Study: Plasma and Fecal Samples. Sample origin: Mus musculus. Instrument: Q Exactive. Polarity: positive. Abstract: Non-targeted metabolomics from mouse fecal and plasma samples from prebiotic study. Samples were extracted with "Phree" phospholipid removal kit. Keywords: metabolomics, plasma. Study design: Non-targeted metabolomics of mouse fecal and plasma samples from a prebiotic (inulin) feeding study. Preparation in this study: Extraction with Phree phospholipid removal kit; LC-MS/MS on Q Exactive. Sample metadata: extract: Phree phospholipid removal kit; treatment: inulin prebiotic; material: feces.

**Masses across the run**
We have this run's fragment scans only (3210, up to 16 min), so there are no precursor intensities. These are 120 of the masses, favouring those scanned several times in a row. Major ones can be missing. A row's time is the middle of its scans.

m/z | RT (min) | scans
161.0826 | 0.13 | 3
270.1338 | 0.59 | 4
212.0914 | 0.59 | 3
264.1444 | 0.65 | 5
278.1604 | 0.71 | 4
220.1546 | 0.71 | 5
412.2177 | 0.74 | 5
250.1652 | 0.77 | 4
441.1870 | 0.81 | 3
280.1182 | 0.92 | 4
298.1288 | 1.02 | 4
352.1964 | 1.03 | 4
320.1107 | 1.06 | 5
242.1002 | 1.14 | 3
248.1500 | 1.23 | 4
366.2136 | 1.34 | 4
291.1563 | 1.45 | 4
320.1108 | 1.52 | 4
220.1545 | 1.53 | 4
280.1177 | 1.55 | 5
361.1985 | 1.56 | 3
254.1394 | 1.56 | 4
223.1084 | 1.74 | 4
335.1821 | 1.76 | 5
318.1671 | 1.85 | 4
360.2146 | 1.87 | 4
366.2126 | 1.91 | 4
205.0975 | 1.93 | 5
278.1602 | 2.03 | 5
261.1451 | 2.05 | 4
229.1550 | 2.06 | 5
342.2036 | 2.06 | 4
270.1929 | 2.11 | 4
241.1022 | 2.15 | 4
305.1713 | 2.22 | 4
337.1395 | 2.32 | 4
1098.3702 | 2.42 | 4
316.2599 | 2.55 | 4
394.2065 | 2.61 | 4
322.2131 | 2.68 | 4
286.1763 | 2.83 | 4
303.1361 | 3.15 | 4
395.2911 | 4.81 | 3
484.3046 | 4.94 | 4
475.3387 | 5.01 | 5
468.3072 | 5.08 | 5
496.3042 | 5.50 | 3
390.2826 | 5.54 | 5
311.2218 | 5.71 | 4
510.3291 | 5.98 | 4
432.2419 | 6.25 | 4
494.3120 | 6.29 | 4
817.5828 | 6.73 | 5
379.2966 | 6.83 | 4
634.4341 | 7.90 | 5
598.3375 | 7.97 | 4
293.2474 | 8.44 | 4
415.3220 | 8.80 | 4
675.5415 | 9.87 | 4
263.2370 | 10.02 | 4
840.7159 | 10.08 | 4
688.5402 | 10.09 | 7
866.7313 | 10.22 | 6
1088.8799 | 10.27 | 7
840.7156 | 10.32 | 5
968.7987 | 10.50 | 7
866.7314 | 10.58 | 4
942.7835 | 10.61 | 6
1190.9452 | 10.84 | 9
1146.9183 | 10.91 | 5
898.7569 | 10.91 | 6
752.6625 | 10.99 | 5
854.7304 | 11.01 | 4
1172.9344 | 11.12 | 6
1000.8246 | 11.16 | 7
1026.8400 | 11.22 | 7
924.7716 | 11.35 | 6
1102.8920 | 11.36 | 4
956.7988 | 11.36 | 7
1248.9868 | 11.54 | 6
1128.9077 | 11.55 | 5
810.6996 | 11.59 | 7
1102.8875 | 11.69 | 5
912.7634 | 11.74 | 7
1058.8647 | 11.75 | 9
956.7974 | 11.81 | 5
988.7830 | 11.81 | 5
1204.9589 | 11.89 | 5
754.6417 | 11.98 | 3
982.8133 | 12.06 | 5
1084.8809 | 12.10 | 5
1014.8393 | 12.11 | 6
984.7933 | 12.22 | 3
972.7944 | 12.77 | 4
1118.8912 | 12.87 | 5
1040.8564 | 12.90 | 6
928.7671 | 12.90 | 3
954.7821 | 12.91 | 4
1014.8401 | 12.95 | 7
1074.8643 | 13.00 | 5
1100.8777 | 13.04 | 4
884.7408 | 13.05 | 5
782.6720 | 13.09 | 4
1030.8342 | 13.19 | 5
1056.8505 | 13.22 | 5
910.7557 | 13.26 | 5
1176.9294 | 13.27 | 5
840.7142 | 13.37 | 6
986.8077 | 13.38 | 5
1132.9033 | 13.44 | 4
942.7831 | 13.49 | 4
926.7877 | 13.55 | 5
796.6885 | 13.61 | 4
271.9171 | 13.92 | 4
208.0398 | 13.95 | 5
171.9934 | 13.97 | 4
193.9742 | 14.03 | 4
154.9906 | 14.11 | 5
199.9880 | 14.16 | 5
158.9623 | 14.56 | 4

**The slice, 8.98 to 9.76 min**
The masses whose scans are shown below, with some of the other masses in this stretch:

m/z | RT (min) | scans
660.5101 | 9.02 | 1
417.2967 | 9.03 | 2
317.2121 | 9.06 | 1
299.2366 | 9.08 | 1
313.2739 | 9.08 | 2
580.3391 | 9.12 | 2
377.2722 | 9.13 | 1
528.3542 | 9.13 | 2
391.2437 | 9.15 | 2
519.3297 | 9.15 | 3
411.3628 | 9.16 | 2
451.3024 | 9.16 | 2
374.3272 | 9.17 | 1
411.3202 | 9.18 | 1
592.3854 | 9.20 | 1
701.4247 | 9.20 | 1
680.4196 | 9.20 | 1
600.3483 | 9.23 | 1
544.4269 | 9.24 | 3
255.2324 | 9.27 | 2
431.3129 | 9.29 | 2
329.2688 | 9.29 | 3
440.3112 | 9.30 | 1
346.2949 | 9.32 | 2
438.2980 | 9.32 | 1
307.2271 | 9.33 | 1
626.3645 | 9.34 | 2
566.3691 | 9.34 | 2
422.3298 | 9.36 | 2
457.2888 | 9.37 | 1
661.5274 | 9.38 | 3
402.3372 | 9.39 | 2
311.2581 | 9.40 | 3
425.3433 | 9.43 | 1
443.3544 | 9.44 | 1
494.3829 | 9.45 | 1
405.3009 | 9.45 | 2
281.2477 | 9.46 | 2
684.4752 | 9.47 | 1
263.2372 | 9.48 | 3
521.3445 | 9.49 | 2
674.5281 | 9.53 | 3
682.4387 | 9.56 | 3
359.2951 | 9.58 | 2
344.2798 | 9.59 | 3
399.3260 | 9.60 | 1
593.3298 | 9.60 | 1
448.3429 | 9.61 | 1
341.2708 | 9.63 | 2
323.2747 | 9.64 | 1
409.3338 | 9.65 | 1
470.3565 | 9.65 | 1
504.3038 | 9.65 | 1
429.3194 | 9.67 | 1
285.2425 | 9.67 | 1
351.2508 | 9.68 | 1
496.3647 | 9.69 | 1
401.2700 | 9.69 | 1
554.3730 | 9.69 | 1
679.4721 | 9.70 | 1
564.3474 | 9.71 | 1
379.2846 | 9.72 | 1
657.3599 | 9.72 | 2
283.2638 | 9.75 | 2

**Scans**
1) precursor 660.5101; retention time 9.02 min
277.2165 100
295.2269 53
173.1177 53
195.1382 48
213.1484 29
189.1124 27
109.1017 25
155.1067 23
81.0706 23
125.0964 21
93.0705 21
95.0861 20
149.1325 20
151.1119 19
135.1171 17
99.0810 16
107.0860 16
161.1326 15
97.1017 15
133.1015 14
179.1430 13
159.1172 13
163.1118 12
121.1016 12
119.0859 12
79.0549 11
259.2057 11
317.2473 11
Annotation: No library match. Candidate ion formulas, none certain: C42H66N3O3+ 0.19. Small ions: 173.1177 C9H17O3+, 161.1326 C12H17+, 159.1172 C12H15+, 151.1119 C10H15O+, 149.1325 C11H17+, 135.1171 C10H15+, 133.1015 C10H13+, 125.0964 C8H13O+, 121.1016 C9H13+, 119.0859 C9H11+, 109.1017 C8H13+, 107.0860 C8H11+, 99.0810 C6H11O+, 97.1017 C7H13+, 95.0861 C7H11+, 93.0705 C7H9+, 81.0706 C6H9+, 79.0549 C6H7+.

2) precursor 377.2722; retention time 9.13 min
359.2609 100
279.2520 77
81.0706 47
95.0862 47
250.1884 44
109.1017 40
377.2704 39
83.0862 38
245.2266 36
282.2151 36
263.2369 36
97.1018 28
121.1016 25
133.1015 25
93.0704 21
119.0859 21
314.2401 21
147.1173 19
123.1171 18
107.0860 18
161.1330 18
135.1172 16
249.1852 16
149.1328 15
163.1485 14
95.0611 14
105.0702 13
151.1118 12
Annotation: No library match. Formula: undetermined. Mass differences fit H2O to 359.2609. Small ions: 163.1485 C12H19+, 161.1330 C12H17+, 149.1328 C11H17+, 147.1173 C11H15+, 135.1172 C10H15+, 133.1015 C10H13+, 123.1171 C9H15+, 121.1016 C9H13+, 119.0859 C9H11+, 109.1017 C8H13+, 107.0860 C8H11+, 105.0702 C8H9+, 97.1018 C7H13+, 95.0862 C7H11+, 95.0611 C5H7N2+, 93.0704 C7H9+, 83.0862 C6H11+, 81.0706 C6H9+.

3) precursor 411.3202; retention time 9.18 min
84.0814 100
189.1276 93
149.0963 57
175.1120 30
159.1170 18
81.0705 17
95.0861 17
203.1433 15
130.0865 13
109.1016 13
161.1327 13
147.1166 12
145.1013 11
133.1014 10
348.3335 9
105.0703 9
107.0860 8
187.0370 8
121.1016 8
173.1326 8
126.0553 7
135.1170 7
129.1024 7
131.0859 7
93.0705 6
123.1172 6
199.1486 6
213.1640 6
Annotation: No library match. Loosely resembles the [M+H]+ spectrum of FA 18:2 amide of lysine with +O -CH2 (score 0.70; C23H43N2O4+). Candidate ion formulas, none certain: C23H43N2O4+ 0.24. Small ions: 173.1326 C13H17+, 161.1327 C12H17+, 159.1170 C12H15+, 149.0963 C10H13O+, 147.1166 C11H15+, 145.1013 C11H13+, 135.1170 C10H15+, 133.1014 C10H13+, 131.0859 C10H11+, 130.0865 C6H12NO2+, 129.1024 C6H13N2O+, 126.0553 C6H8NO2+, 123.1172 C9H15+, 121.1016 C9H13+, 109.1016 C8H13+, 107.0860 C8H11+, 105.0703 C8H9+, 95.0861 C7H11+, 93.0705 C7H9+, 84.0814 C5H10N+, 81.0705 C6H9+. Possible markers: 84.0814 (lysine or pipecolate immonium).

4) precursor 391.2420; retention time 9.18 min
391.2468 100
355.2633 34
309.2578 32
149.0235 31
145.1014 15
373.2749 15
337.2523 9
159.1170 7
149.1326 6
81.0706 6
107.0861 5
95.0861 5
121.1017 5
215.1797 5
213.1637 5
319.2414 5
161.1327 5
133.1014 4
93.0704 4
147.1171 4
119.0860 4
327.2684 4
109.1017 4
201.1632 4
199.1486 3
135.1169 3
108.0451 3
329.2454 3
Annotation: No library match. Formula: undetermined. Small ions: 161.1327 C12H17+, 159.1170 C12H15+, 149.1326 C11H17+, 147.1171 C11H15+, 145.1014 C11H13+, 135.1169 C10H15+, 133.1014 C10H13+, 121.1017 C9H13+, 119.0860 C9H11+, 109.1017 C8H13+, 108.0451 C6H6NO+, 107.0861 C8H11+, 95.0861 C7H11+, 93.0704 C7H9+, 81.0706 C6H9+.

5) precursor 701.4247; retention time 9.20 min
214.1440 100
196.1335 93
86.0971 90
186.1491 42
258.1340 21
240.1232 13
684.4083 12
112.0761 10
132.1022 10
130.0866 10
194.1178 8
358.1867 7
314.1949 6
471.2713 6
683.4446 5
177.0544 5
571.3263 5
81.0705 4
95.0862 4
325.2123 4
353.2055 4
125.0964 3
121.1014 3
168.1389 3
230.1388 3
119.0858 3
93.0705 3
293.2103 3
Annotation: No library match. Formula: undetermined. Small ions: 132.1022 C6H14NO2+, 130.0866 C6H12NO2+, 112.0761 C6H10NO+, 86.0971 C5H12N+. Possible markers: 86.0971 (leucine or isoleucine immonium).

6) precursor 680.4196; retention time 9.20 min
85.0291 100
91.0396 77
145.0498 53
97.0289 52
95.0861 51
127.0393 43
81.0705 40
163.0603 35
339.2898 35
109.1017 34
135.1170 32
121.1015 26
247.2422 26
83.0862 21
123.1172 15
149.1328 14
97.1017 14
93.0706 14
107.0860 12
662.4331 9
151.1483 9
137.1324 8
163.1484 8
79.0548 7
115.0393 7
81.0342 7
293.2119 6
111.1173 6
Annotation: Tentative composition C33H62NO13+.
Peaks:
m/z 79.0548 C6H7+
m/z 81.0342 C5H5O+
m/z 81.0705 C6H9+
m/z 83.0862 C6H11+
m/z 85.0291 C4H5O2+
m/z 91.0396 C3H7O3+
m/z 93.0706 C7H9+
m/z 95.0861 C7H11+
m/z 97.0289 C5H5O2+
m/z 97.1017 C7H13+
m/z 107.0860 C8H11+
m/z 109.1017 C8H13+
m/z 111.1173 C8H15+
m/z 115.0393 C5H7O3+
m/z 121.1015 C9H13+
m/z 123.1172 C9H15+
m/z 127.0393 C6H7O3+
m/z 135.1170 C10H15+
m/z 137.1324 C10H17+
m/z 145.0498 C6H9O4+
m/z 149.1328 C11H17+
m/z 151.1483 C11H19+
m/z 163.0603 C6H11O5+
m/z 163.1484 C12H19+
m/z 247.2422 C18H31+
m/z 293.2119 C18H29O3+
m/z 339.2898 C21H39O3+

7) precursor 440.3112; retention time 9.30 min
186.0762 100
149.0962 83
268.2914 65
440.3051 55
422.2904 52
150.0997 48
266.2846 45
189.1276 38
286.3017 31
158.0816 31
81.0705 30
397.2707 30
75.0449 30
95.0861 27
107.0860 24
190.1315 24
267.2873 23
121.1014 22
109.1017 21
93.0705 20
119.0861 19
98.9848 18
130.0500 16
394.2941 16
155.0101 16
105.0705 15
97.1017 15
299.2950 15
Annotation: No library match. Formula: undetermined. Small ions: 158.0816 C7H12NO3+, 149.0962 C10H13O+, 130.0500 C5H8NO3+, 121.1014 C9H13+, 119.0861 C9H11+, 109.1017 C8H13+, 107.0860 C8H11+, 105.0705 C8H9+, 97.1017 C7H13+, 95.0861 C7H11+, 93.0705 C7H9+, 81.0705 C6H9+, 75.0449 C3H7O2+.

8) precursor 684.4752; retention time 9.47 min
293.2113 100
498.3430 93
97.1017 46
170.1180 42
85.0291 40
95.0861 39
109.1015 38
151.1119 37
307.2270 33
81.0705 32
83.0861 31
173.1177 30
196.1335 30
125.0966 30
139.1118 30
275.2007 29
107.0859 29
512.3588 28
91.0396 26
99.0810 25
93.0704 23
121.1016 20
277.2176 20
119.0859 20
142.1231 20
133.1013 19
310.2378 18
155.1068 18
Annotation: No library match. Formula: undetermined. Small ions: 173.1177 C9H17O3+, 170.1180 C9H16NO2+, 155.1068 C9H15O2+, 142.1231 C8H16NO+, 133.1013 C10H13+, 125.0966 C8H13O+, 121.1016 C9H13+, 119.0859 C9H11+, 109.1015 C8H13+, 107.0859 C8H11+, 99.0810 C6H11O+, 97.1017 C7H13+, 95.0861 C7H11+, 93.0704 C7H9+, 91.0396 C3H7O3+, 85.0291 C4H5O2+, 83.0861 C6H11+, 81.0705 C6H9+.

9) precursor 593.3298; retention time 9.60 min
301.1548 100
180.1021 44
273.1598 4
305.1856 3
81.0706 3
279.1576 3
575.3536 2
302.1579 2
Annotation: The ion is C33H45N4O6+. Class: Tetrapyrroles and derivatives.
Peaks:
m/z 180.1021 C10H14NO2+
m/z 301.1548 C17H21N2O3+

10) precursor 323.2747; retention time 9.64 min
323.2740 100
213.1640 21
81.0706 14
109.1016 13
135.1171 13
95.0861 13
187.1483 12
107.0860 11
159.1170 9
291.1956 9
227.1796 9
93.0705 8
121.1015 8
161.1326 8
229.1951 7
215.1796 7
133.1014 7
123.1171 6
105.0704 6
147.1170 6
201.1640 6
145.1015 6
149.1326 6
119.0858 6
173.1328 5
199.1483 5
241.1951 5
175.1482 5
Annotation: Tentative composition C24H35+. This ion alone may not settle the call.
Peaks:
m/z 81.0706 C6H9+
m/z 93.0705 C7H9+
m/z 95.0861 C7H11+
m/z 105.0704 C8H9+
m/z 107.0860 C8H11+
m/z 109.1016 C8H13+
m/z 119.0858 C9H11+
m/z 121.1015 C9H13+
m/z 123.1171 C9H15+
m/z 133.1014 C10H13+
m/z 135.1171 C10H15+
m/z 145.1015 C11H13+
m/z 147.1170 C11H15+
m/z 149.1326 C11H17+
m/z 159.1170 C12H15+
m/z 161.1326 C12H17+
m/z 173.1328 C13H17+
m/z 175.1482 C13H19+
m/z 187.1483 C14H19+
m/z 199.1483 C15H19+
m/z 201.1640 C15H21+
m/z 213.1640 C16H21+
m/z 215.1796 C16H23+
m/z 227.1796 C17H23+ (loss of C7H12)
m/z 229.1951 C17H25+ (loss of C7H10)
m/z 241.1951 C18H25+ (loss of C6H10)
m/z 323.2740 precursor

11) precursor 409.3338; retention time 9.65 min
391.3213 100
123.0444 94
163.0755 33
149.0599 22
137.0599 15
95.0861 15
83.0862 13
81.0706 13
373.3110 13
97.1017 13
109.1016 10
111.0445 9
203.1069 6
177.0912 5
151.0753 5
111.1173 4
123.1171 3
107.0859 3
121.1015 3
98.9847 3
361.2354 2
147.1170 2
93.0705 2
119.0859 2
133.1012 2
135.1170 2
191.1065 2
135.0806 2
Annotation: C25H45O4+; most likely C25H44O4 as [M+H]+. No structure assigned. Class: Fatty Acyls.
Peaks:
m/z 81.0706 C6H9+
m/z 83.0862 C6H11+
m/z 95.0861 C7H11+
m/z 97.1017 C7H13+
m/z 109.1016 C8H13+
m/z 111.0445 C6H7O2+
m/z 123.0444 C7H7O2+
m/z 137.0599 C8H9O2+
m/z 149.0599 C9H9O2+
m/z 151.0753 C9H11O2+
m/z 163.0755 C10H11O2+
m/z 177.0912 C11H13O2+
m/z 203.1069 C13H15O2+
m/z 373.3110 C25H41O2+ (loss of 2 H2O)
m/z 391.3213 C25H43O3+ (loss of H2O)

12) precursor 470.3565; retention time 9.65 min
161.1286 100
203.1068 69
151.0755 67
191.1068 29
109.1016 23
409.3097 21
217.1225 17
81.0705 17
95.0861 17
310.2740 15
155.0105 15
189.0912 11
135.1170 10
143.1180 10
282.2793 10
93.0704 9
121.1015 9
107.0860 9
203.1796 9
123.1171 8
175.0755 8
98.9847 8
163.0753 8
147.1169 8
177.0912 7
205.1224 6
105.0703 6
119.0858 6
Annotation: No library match. Formula: undetermined. Small ions: 147.1169 C11H15+, 143.1180 C7H15N2O+, 135.1170 C10H15+, 123.1171 C9H15+, 121.1015 C9H13+, 119.0858 C9H11+, 109.1016 C8H13+, 107.0860 C8H11+, 105.0703 C8H9+, 95.0861 C7H11+, 93.0704 C7H9+, 81.0705 C6H9+.

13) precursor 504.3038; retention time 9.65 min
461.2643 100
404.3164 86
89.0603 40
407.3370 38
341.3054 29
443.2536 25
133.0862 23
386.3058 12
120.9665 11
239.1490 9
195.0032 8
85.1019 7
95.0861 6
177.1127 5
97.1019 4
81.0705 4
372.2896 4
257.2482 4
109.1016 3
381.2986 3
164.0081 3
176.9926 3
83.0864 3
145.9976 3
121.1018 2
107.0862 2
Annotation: Tentatively the lipid LPE 18:0 (C23H48NO7P, [M+Na]+). A better scan would help confirm this.
Peaks:
m/z 85.1019 C6H13+
m/z 89.0603 C4H9O2+
m/z 95.0861 C7H11+
m/z 133.0862 C6H13O3+
m/z 177.1127 C8H17O4+
m/z 195.0032 C3H9NaO6P+
m/z 341.3054 C21H41O3+
m/z 443.2536 C21H41NaO6P+ (loss of C2H7NO)
m/z 461.2643 C21H43NaO7P+ (loss of C2H5N)

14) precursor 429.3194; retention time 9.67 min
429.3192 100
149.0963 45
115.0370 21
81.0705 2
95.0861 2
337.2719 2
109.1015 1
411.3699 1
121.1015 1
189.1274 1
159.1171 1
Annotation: C22H46NaO6+; most likely C22H46O6 as [M+Na]+. No structure assigned.
Peaks:
m/z 115.0370 C3H8NaO3+
m/z 149.0963 C10H13O+
m/z 429.3192 precursor

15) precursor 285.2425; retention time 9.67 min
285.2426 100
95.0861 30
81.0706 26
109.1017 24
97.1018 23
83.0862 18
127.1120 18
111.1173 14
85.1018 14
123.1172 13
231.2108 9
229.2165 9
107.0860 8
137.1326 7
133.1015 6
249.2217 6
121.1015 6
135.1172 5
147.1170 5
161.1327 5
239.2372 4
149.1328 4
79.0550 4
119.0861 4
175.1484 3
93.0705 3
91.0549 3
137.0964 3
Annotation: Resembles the [M+H]+ spectrum of 12-Hydroxy lauric acid (O=C(O)CCCCCCCCCCCO, m/z 217.1798); the precursor differs by +C5H8. Ion C17H33O3+, neutral C17H32O3. The formula is firmer than the structure.
Peaks:
m/z 79.0550 C6H7+
m/z 81.0706 C6H9+
m/z 83.0862 C6H11+
m/z 85.1018 C6H13+
m/z 93.0705 C7H9+
m/z 95.0861 C7H11+
m/z 97.1018 C7H13+
m/z 107.0860 C8H11+
m/z 109.1017 C8H13+
m/z 111.1173 C8H15+
m/z 121.1015 C9H13+
m/z 123.1172 C9H15+
m/z 127.1120 C8H15O+
m/z 135.1172 C10H15+
m/z 137.0964 C9H13O+
m/z 137.1326 C10H17+
m/z 147.1170 C11H15+
m/z 149.1328 C11H17+
m/z 249.2217 C17H29O+ (loss of 2 H2O)
m/z 285.2426 precursor

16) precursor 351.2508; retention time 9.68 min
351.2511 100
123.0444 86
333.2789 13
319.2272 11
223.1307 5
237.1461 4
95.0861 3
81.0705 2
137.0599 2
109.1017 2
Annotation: The ion is C19H36NaO4+. This ion alone may not settle the call.
Peaks:
m/z 123.0444 C7H7O2+
m/z 223.1307 C11H20NaO3+
m/z 237.1461 C12H22NaO3+
m/z 351.2511 precursor

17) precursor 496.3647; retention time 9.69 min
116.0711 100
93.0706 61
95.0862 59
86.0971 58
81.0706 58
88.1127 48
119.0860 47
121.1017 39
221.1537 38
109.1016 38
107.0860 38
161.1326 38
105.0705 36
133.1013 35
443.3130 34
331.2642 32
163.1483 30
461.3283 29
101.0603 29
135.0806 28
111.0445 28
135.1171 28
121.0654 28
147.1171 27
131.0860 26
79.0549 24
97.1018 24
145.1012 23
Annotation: Tentative composition C28H50NO6+. This ion alone may not settle the call.
Peaks:
m/z 79.0549 C6H7+
m/z 81.0706 C6H9+
m/z 86.0971 C5H12N+
m/z 88.1127 C5H14N+
m/z 93.0706 C7H9+
m/z 95.0862 C7H11+
m/z 97.1018 C7H13+
m/z 101.0603 C5H9O2+
m/z 105.0705 C8H9+
m/z 107.0860 C8H11+
m/z 109.1016 C8H13+
m/z 111.0445 C6H7O2+
m/z 116.0711 C5H10NO2+
m/z 119.0860 C9H11+
m/z 121.0654 C8H9O+
m/z 121.1017 C9H13+
m/z 131.0860 C10H11+
m/z 133.1013 C10H13+
m/z 135.0806 C9H11O+
m/z 135.1171 C10H15+
m/z 145.1012 C11H13+
m/z 147.1171 C11H15+
m/z 161.1326 C12H17+
m/z 163.1483 C12H19+
m/z 221.1537 C14H21O2+
m/z 331.2642 C22H35O2+
m/z 461.3283 C28H45O5+ (loss of H2O + NH3)

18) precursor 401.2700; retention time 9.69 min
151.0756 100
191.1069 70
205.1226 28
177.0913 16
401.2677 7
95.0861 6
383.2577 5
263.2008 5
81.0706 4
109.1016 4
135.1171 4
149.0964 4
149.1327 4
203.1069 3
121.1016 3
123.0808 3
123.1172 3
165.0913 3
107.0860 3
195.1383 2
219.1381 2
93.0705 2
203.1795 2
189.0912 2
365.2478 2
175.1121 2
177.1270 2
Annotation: Tentatively 11'-carboxy-gamma-tocotrienol, CC(=CCCC1(C)CCc2cc(O)c(C)c(C)c2O1)CCC=C(C)CCC(=O)O (C25H36O4, [M+H]+). Class: Prenol lipids.
Possible structures for C25H36O4 [M+H]+ (probability):
11'-carboxy-gamma-tocotrienol, CC(=CCCC1(C)CCc2cc(O)c(C)c(C)c2O1)CCC=C(C)CCC(=O)O (58%)
other (42%)
Peaks:
m/z 81.0706 C6H9+
m/z 95.0861 C7H11+
m/z 109.1016 C8H13+
m/z 135.1171 C10H15+
m/z 149.0964 C10H13O+
m/z 151.0756 C9H11O2+
m/z 177.0913 C11H13O2+
m/z 191.1069 C12H15O2+
m/z 205.1226 C13H17O2+
m/z 263.2008 C17H27O2+
m/z 383.2577 C25H35O3+ (loss of H2O)
m/z 401.2677 precursor

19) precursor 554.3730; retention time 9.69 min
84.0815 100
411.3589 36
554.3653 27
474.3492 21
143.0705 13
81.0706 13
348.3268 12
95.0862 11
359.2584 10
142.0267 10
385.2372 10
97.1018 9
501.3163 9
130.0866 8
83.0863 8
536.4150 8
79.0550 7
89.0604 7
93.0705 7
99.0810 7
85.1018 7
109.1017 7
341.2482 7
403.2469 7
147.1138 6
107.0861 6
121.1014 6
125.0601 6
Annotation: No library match. Formula: undetermined. Small ions: 143.0705 C7H11O3+, 130.0866 C6H12NO2+, 125.0601 C7H9O2+, 121.1014 C9H13+, 109.1017 C8H13+, 107.0861 C8H11+, 99.0810 C6H11O+, 97.1018 C7H13+, 95.0862 C7H11+, 93.0705 C7H9+, 89.0604 C4H9O2+, 85.1018 C6H13+, 84.0815 C5H10N+, 83.0863 C6H11+, 81.0706 C6H9+, 79.0550 C6H7+. Possible markers: 84.0815 (lysine or pipecolate immonium).

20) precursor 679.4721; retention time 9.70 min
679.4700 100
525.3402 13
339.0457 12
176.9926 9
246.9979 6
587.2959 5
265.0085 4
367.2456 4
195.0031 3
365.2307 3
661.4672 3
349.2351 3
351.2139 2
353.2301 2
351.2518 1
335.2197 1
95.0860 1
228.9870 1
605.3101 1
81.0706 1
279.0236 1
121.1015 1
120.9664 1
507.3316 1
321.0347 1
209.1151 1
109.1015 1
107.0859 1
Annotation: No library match. Formula: undetermined. Small ions: 121.1015 C9H13+, 109.1015 C8H13+, 107.0859 C8H11+, 95.0860 C7H11+, 81.0706 C6H9+.

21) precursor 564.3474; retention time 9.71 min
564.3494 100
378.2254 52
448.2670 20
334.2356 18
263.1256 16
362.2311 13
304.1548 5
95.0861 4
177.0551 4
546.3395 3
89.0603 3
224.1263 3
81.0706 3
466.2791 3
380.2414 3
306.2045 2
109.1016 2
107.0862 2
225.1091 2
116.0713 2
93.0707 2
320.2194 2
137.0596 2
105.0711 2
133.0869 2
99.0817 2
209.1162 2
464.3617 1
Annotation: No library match. Formula: undetermined. Small ions: 95.0861 C7H11+, 89.0603 C4H9O2+, 81.0706 C6H9+.

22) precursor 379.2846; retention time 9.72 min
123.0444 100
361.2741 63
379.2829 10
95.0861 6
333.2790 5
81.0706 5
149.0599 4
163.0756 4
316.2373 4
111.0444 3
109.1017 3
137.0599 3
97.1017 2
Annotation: The ion is C23H39O4+.
Peaks:
m/z 81.0706 C6H9+
m/z 95.0861 C7H11+
m/z 123.0444 C7H7O2+
m/z 149.0599 C9H9O2+
m/z 163.0756 C10H11O2+
m/z 333.2790 C22H37O2+ (loss of CH2O2)
m/z 361.2741 C23H37O3+ (loss of H2O)
m/z 379.2829 precursor

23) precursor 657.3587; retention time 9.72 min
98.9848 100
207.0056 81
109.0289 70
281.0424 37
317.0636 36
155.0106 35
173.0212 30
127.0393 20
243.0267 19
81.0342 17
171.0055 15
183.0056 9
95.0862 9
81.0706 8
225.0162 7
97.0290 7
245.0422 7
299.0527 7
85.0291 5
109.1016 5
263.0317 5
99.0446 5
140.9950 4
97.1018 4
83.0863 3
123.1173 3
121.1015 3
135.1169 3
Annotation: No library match. Candidate ion formulas, none certain: C35H54NaO10+ 0.11. Small ions: 127.0393 C6H7O3+, 109.1016 C8H13+, 109.0289 C6H5O2+, 97.0290 C5H5O2+, 95.0862 C7H11+, 85.0291 C4H5O2+, 81.0706 C6H9+, 81.0342 C5H5O+.

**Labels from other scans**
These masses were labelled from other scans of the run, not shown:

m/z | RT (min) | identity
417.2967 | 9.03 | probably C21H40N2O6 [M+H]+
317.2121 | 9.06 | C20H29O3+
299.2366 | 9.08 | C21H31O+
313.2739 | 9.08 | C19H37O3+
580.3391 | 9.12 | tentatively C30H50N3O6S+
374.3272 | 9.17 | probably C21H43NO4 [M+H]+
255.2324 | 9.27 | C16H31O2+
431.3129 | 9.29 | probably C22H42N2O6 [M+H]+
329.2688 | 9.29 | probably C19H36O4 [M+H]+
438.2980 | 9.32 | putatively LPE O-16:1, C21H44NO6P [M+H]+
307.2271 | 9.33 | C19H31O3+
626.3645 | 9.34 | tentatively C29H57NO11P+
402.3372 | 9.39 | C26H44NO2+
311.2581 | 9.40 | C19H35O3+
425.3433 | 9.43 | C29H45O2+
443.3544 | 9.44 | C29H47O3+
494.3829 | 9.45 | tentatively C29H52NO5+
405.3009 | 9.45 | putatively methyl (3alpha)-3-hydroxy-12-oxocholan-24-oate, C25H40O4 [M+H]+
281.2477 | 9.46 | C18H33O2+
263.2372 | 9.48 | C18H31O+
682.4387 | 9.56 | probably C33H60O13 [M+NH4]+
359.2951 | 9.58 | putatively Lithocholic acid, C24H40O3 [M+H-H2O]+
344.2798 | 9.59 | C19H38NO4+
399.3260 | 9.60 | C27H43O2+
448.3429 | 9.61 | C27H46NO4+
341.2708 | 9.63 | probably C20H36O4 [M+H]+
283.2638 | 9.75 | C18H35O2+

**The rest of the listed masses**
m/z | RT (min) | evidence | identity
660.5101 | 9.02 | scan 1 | no label
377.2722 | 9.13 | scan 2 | no label
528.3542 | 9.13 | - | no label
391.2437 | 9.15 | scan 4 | no label
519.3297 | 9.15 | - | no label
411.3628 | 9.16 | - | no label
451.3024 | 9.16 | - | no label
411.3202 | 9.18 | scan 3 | no label
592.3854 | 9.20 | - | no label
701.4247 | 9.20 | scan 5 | no label
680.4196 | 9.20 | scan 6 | tentatively C33H62NO13+
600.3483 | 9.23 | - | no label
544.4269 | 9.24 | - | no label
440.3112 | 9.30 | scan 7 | no label
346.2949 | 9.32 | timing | probably [M+NH4]+ of the molecule that gives 329.2688 (C19H36O4)
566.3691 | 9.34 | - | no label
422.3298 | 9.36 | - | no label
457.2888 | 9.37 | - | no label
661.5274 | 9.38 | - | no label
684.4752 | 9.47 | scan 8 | no label
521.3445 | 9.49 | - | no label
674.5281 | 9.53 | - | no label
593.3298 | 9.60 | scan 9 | C33H45N4O6+
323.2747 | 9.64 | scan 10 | tentatively C24H35+
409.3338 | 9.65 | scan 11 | probably C25H44O4 [M+H]+
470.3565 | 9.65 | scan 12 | no label
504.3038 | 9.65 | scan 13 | tentatively LPE 18:0, C23H48NO7P [M+Na]+
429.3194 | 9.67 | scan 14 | probably C22H46O6 [M+Na]+
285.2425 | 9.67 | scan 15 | probably C17H32O3 [M+H]+
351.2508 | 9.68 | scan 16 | probably C19H36NaO4+
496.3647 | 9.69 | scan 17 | tentatively C28H50NO6+
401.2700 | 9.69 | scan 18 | tentatively 11'-carboxy-gamma-tocotrienol, C25H36O4 [M+H]+
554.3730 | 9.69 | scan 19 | no label
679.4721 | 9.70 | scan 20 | no label
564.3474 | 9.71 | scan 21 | no label
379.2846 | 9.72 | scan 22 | C23H39O4+
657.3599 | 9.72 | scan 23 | no label

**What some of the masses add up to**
- At 9.29 min, 2 masses probably come from one molecule, C19H36O4: 329.2688 [M+H]+ and 346.2949 [M+NH4]+.